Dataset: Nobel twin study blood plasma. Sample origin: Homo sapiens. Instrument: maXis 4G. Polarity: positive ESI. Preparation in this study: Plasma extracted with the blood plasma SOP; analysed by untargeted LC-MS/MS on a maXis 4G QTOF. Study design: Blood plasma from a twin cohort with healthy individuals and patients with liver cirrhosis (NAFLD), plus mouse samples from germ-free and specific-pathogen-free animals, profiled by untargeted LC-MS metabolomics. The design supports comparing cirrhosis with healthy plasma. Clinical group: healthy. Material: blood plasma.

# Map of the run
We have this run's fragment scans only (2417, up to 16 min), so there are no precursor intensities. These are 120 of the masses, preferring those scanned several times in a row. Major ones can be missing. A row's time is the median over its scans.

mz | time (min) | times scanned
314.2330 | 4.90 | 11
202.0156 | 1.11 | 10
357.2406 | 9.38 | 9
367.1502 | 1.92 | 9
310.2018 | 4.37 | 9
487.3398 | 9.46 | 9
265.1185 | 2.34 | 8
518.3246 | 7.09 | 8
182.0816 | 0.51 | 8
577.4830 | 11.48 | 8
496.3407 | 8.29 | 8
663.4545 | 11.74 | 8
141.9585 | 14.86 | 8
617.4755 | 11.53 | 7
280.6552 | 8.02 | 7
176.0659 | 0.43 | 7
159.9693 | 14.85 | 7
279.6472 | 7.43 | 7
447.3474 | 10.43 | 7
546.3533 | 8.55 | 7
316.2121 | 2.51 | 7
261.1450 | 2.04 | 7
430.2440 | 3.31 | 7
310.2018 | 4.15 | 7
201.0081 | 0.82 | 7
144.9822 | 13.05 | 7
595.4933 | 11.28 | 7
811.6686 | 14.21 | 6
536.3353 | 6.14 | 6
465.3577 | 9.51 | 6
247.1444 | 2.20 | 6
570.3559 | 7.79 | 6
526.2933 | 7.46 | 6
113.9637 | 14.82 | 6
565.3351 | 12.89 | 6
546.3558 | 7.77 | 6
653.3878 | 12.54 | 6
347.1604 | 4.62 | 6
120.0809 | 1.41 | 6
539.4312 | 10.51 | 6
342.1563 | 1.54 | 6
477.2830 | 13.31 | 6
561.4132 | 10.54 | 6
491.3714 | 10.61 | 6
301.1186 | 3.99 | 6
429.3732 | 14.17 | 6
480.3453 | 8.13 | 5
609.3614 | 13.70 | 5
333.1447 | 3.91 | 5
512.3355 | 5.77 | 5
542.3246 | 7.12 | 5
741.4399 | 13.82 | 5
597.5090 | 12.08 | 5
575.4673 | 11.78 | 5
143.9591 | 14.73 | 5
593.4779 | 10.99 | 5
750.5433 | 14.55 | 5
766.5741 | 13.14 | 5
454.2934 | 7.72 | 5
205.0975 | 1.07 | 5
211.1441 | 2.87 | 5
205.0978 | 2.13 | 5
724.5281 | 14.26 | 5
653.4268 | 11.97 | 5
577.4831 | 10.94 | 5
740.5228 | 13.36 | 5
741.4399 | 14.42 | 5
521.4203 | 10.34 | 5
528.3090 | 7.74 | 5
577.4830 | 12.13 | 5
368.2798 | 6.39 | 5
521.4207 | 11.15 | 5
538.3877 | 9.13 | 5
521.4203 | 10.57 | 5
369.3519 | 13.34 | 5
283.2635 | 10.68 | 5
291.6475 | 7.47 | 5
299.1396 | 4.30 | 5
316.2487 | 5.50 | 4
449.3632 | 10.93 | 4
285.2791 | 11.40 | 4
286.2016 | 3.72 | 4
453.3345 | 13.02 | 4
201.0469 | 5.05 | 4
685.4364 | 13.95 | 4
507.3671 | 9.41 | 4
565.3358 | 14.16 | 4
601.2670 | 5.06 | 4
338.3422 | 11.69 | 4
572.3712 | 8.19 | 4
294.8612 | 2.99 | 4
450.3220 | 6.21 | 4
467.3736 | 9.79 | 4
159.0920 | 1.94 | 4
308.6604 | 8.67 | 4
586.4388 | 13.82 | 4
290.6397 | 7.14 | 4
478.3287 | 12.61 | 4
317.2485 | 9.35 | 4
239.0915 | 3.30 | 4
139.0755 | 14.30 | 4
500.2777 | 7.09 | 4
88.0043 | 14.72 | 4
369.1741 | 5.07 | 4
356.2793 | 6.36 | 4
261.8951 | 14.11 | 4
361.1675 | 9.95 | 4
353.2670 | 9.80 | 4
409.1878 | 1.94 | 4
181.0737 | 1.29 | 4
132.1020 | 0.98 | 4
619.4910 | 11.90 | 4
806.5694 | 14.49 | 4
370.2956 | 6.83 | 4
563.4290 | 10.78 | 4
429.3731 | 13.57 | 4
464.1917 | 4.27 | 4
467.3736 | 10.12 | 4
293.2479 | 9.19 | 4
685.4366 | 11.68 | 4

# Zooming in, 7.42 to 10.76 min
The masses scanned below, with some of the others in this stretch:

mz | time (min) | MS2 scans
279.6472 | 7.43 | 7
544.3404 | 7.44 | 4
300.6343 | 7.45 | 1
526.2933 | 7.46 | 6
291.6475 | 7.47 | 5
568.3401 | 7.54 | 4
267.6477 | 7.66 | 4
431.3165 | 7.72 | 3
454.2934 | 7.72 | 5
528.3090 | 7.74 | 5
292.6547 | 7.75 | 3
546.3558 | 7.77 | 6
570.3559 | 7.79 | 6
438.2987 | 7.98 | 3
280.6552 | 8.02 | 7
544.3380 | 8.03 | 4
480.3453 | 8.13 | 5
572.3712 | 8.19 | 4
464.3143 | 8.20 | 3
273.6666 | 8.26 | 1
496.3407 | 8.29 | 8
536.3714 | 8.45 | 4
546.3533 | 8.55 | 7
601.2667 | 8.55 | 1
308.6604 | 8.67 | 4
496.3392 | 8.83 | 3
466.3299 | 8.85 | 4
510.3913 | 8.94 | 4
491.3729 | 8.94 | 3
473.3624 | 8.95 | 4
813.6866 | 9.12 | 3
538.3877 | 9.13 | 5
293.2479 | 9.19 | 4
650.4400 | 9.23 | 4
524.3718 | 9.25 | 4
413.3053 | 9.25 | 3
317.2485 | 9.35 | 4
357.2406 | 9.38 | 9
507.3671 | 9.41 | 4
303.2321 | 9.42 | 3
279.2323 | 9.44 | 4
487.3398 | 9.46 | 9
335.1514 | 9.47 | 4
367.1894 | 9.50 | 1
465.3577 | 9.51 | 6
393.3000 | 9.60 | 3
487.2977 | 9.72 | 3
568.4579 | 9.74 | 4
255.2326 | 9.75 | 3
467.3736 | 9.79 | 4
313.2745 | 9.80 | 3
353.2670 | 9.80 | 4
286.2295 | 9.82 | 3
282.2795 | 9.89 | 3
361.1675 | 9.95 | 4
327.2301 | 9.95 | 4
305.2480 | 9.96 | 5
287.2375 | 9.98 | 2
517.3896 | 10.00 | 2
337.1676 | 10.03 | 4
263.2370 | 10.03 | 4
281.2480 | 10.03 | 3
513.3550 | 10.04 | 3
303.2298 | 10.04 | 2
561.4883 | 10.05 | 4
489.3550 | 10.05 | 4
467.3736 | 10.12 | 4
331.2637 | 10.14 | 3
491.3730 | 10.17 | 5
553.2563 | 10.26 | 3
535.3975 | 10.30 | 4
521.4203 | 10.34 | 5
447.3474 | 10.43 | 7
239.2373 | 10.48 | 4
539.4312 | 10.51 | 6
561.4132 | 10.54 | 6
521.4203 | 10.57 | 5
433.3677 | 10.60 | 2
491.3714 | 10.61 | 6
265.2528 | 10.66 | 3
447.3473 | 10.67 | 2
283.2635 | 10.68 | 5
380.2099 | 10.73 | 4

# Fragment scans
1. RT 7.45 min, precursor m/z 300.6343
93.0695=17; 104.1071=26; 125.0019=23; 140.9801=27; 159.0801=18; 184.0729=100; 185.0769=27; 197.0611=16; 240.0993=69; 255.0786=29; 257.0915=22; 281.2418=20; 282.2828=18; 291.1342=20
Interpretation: Fragments with one fitting formula: 93.0695 C7H9+. No formula scored well. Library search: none.

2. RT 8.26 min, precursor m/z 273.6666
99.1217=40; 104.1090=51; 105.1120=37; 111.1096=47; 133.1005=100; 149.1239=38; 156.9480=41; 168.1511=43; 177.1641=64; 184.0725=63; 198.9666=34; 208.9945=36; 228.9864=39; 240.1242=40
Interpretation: Likely inorganic or metal-containing ion. A better scan would help confirm this. (p = 0.69)

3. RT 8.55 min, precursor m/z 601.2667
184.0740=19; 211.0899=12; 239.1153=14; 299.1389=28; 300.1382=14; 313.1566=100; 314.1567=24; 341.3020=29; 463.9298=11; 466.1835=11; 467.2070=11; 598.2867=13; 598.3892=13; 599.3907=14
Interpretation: No formula scored well. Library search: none.

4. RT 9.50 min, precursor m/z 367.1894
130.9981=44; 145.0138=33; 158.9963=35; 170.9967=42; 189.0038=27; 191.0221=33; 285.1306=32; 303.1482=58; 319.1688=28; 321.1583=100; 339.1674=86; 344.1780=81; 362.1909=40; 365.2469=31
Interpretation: Fragments with one fitting formula: 145.0138 C5H5O5+. No formula scored well. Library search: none.

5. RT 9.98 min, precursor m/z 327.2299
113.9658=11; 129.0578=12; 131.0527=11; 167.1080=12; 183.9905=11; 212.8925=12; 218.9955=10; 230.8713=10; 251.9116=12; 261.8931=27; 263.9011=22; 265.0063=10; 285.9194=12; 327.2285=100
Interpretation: Tentative composition C20H32NaO2+. A better scan would help confirm this. Much of the strong signal is not assigned to this ion.

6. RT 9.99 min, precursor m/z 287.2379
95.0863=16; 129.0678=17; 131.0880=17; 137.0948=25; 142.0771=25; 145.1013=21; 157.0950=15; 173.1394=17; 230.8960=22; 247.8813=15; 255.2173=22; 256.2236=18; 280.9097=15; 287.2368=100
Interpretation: Fragments: 145.1013 C11H13+, 95.0863 C7H11+. Tentative composition C20H31O+. Much of the strong signal is not assigned to this ion.

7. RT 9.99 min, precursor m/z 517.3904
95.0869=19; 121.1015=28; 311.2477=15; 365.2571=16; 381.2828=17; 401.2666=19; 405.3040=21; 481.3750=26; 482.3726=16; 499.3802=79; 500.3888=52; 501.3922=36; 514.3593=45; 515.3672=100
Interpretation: Precursor loses H2O to 499.3802. Tentative composition C32H53O5+. A better scan would help confirm this.

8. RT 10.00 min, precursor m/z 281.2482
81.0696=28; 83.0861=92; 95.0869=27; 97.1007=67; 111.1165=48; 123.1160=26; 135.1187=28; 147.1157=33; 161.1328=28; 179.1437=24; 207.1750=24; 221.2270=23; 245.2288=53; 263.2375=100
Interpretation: Precursor loses H2O to 263.2375, C2H4O2 to 221.2270. C18H33O2+; most likely C18H32O2 as [M+H]+. No structure assigned. (p = 0.82) Likely class: Fatty Acyls.

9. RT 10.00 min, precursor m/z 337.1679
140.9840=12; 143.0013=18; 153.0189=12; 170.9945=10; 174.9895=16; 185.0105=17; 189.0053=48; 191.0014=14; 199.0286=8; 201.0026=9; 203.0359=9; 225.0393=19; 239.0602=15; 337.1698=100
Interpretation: Likely metal adduct ion. A better scan would help confirm this. (p = 0.86)

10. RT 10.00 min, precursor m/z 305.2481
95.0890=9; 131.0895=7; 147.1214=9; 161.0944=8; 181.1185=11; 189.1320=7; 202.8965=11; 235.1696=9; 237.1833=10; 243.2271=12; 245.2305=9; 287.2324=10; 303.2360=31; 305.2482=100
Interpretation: Tentative composition C20H33O2+.

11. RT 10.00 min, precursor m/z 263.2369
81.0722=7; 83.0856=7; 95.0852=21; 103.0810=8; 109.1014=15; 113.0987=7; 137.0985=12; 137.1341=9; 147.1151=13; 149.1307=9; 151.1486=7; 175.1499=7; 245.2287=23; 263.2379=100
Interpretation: Comes out with scan 8, and together they fit one molecule, C18H32O2, as [M+H]+ there and [M+H-H2O]+ here. That would make the ion C18H31O+.

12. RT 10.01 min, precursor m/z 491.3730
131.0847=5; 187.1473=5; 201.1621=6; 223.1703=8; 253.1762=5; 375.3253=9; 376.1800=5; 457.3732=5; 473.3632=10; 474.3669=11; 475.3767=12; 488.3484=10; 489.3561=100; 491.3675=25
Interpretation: Precursor loses H2O to 473.3632. Assigned product ions: 473.3632 C30H49O4+, 375.3253 C25H43O2+. Ion formula C30H51O5+; adduct and structure open.

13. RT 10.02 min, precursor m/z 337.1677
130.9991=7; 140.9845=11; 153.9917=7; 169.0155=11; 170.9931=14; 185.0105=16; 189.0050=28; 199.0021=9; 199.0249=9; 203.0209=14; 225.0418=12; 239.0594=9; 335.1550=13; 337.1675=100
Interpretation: Likely metal adduct ion. A better scan would help confirm this. (p = 0.86)

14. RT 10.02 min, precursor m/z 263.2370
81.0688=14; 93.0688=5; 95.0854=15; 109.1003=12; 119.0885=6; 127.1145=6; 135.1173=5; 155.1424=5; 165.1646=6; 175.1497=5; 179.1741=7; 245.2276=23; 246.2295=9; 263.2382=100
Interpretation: Elutes with scan 8, and together they fit one molecule, C18H32O2, as [M+H]+ there and [M+H-H2O]+ here. The ion is then C18H31O+.

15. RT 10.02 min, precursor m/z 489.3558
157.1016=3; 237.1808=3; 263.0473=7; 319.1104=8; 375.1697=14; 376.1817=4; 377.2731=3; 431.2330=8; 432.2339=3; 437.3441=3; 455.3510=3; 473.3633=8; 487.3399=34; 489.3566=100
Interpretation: Tentative composition C28H50NaO5+. A better scan would help confirm this.

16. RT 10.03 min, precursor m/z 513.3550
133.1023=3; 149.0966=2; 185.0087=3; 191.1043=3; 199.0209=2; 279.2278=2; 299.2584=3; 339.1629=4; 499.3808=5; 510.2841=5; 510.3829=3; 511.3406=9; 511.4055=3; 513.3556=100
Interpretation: Tentative composition C30H50NaO5+.

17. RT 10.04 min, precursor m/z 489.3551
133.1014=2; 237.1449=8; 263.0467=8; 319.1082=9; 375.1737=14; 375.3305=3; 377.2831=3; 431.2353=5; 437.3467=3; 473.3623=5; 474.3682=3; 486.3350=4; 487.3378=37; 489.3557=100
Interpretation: Tentative composition C28H50NaO5+.

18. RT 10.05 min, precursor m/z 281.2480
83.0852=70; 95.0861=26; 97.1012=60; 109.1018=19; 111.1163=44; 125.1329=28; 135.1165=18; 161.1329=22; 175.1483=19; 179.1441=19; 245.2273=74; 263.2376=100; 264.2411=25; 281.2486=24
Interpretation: Precursor loses H2O to 263.2376, 2 H2O to 245.2273. Fragments: 263.2376 C18H31O+, 245.2273 C18H29+, 125.1329 C9H17+, 111.1163 C8H15+, 97.1012 C7H13+, 83.0852 C6H11+. C18H33O2+; most likely C18H32O2 as [M+H]+. No structure assigned. (p = 0.84) Likely class: Fatty Acyls.

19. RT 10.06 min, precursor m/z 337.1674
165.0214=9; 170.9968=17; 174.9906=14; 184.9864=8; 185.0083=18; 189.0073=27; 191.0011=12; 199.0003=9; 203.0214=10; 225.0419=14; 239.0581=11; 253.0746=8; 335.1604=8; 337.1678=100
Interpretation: Likely metal adduct ion. (p = 0.51)

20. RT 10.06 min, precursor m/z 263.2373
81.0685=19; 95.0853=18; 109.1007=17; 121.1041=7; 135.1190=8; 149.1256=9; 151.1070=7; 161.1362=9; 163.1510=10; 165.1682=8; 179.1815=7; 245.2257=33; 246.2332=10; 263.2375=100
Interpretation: Appears at about the same time as scan 8, and the two masses fit one molecule, C18H32O2, as [M+H]+ there and [M+H-H2O]+ here. So this ion is probably C18H31O+.

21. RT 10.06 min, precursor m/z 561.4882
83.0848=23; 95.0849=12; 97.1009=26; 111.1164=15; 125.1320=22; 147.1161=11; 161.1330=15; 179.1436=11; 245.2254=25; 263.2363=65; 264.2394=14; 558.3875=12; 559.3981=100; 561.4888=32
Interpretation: Comes out with scan 8, and the two masses fit one molecule, C18H32O2, as [M+H]+ there and [2M+H]+ here. The ion is then C36H65O4+.

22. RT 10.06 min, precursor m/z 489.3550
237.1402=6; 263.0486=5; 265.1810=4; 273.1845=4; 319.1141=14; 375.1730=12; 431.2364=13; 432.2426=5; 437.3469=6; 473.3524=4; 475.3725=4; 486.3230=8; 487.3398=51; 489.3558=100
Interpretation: Tentative composition C28H50NaO5+. A better scan would help confirm this.

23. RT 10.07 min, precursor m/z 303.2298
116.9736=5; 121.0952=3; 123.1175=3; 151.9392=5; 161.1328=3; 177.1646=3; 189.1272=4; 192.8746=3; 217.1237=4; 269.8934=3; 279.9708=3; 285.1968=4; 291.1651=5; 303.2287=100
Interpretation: Elutes with scan 8, and together they fit one molecule, C18H32O2, as [M+H]+ there and [M+Na]+ here. The ion is then C18H32NaO2+.

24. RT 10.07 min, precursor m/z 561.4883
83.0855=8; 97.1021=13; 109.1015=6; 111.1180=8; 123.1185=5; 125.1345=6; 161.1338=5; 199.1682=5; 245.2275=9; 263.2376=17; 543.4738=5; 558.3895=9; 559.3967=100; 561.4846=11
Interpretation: Comes out with scan 8, and the two masses fit one molecule, C18H32O2, as [M+H]+ there and [2M+H]+ here. The ion is then C36H65O4+.

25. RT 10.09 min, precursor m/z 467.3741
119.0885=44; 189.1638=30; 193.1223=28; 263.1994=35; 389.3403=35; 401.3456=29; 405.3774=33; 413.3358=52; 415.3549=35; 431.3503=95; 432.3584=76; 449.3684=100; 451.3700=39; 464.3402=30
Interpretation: Tentative composition C28H51O5+.

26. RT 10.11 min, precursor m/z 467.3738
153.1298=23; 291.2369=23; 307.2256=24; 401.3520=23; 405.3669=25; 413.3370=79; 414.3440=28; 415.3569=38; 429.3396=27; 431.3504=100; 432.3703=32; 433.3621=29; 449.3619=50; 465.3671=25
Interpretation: Precursor loses H2O to 449.3619. Tentative composition C28H51O5+.

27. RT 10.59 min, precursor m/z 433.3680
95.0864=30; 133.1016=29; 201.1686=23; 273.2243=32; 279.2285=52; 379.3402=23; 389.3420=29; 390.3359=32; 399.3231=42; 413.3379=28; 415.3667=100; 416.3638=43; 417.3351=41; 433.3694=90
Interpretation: Tentative composition C28H49O3+. A better scan would help confirm this.

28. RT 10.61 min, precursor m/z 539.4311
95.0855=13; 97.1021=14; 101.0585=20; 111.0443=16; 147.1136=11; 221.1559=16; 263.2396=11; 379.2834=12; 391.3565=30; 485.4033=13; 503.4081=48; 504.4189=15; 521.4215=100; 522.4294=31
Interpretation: Precursor loses H2O to 521.4215, 2 H2O to 503.4081. Tentative composition C32H59O6+. (p = 0.82)

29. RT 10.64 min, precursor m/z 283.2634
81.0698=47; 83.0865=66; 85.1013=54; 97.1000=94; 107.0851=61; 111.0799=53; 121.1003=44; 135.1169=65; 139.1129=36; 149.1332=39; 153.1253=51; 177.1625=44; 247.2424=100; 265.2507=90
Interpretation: Precursor loses 2 H2O to 247.2424. Ion formula C18H35O2+; adduct and structure open. A better scan would help confirm this.

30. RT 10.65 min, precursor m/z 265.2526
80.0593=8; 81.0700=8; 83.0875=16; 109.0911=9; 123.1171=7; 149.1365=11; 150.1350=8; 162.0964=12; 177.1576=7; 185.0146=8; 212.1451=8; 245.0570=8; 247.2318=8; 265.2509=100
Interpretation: Fragments with one fitting formula: 123.1171 C9H15+, 81.0700 C6H9+. No formula scored well. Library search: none.

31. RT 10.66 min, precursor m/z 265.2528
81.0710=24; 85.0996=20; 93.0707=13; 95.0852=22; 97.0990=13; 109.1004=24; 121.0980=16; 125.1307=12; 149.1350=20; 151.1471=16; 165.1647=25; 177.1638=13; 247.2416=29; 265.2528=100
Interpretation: Precursor loses H2O to 247.2416. Fragments: 247.2416 C18H31+, 109.1004 C8H13+. Ion formula C18H33O+; adduct and structure open.

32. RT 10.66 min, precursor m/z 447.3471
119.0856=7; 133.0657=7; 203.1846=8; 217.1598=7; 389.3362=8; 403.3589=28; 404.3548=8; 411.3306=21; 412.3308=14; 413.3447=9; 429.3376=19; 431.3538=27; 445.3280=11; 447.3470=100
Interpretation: Peaks explained: 429.3376 C28H45O3+, 133.0657 C9H9O+, 119.0856 C9H11+. Ion formula C28H47O4+; adduct and structure open.

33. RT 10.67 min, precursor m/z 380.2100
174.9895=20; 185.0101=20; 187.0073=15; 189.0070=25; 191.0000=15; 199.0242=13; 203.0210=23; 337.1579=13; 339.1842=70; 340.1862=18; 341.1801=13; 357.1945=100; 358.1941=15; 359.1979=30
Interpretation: Likely metal adduct ion. (p = 0.67)

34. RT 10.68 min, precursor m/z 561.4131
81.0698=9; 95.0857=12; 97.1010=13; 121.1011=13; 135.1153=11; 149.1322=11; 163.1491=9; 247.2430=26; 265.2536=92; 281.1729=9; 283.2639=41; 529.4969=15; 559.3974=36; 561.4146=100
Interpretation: Tentative composition C32H58NaO6+. This ion alone may not settle the call. (p = 0.83)

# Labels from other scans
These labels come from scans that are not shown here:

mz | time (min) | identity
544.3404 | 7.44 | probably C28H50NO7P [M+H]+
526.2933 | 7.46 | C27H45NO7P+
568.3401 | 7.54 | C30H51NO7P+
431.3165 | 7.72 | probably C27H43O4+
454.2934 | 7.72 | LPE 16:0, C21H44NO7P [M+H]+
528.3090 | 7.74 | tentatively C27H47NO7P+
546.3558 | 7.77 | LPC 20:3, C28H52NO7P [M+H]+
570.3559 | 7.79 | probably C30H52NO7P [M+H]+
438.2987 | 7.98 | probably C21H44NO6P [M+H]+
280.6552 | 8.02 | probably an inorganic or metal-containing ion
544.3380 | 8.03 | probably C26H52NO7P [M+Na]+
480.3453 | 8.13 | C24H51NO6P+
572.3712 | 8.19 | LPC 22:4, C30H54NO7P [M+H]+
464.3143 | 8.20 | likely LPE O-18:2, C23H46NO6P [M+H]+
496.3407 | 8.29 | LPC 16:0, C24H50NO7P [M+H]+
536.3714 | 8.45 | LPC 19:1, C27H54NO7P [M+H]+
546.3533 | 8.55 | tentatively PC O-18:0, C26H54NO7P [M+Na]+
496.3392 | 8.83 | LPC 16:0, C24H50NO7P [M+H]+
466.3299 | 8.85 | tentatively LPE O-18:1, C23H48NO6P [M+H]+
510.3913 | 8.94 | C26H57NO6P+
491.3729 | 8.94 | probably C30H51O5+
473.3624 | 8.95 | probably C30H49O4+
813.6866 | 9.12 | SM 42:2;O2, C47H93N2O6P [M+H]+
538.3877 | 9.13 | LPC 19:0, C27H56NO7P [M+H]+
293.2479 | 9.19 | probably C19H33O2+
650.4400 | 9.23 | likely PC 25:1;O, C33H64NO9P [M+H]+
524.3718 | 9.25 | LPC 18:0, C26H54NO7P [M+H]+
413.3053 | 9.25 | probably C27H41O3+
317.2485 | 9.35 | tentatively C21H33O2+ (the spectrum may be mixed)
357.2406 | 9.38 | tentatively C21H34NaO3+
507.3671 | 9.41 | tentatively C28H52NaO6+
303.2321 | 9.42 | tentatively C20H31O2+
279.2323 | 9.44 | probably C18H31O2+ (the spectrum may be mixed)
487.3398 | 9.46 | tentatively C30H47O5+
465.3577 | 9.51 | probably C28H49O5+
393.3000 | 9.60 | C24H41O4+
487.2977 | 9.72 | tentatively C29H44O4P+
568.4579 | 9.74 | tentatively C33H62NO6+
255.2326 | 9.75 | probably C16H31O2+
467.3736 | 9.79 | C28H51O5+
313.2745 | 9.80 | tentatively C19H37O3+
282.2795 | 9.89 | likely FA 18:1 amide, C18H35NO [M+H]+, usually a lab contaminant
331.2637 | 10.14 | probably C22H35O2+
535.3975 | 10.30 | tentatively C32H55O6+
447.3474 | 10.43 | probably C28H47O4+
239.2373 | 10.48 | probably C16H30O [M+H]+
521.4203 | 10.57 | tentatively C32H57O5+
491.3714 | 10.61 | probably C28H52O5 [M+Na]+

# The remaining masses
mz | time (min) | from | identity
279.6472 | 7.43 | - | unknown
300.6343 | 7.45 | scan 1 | unknown
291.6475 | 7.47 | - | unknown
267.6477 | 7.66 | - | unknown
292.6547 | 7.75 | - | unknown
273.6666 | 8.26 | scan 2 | probably an inorganic or metal-containing ion
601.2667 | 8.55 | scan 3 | unknown
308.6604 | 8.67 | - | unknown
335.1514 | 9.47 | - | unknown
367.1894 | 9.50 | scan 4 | unknown
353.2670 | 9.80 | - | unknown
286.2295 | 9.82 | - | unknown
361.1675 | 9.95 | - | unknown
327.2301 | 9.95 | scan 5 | tentatively C20H32NaO2+ (the spectrum may be mixed)
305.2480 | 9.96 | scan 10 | tentatively C20H33O2+
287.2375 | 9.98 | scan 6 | tentatively C20H31O+ (the spectrum may be mixed)
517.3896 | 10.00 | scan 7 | tentatively C32H53O5+
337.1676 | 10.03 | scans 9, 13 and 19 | probably a metal adduct ion
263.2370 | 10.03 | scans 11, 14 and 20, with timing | probably [M+H-H2O]+ of the molecule that gives 281.2480 (C18H32O2)
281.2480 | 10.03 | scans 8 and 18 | probably C18H32O2 [M+H]+
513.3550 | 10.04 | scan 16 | tentatively C30H50NaO5+
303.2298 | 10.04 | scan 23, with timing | probably [M+Na]+ of the molecule that gives 281.2480 (C18H32O2)
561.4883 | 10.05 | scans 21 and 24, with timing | probably [2M+H]+ of the molecule that gives 281.2480 (C18H32O2)
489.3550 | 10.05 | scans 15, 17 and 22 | tentatively C28H50NaO5+
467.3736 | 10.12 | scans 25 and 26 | tentatively C28H51O5+
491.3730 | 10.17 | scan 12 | probably C30H51O5+
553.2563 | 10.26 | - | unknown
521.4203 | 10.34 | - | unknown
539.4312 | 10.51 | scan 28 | tentatively C32H59O6+
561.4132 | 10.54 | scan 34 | tentatively C32H58NaO6+
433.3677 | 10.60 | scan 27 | tentatively C28H49O3+
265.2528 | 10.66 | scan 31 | probably C18H33O+
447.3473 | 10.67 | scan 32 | probably C28H47O4+
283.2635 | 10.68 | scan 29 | probably C18H35O2+
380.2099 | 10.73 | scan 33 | probably a metal adduct ion

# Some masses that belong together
- At 10.03 min, 4 masses probably come from one molecule, C18H32O2: 281.2480 [M+H]+, 303.2298 [M+Na]+, 263.2370 [M+H-H2O]+ and 561.4883 [2M+H]+.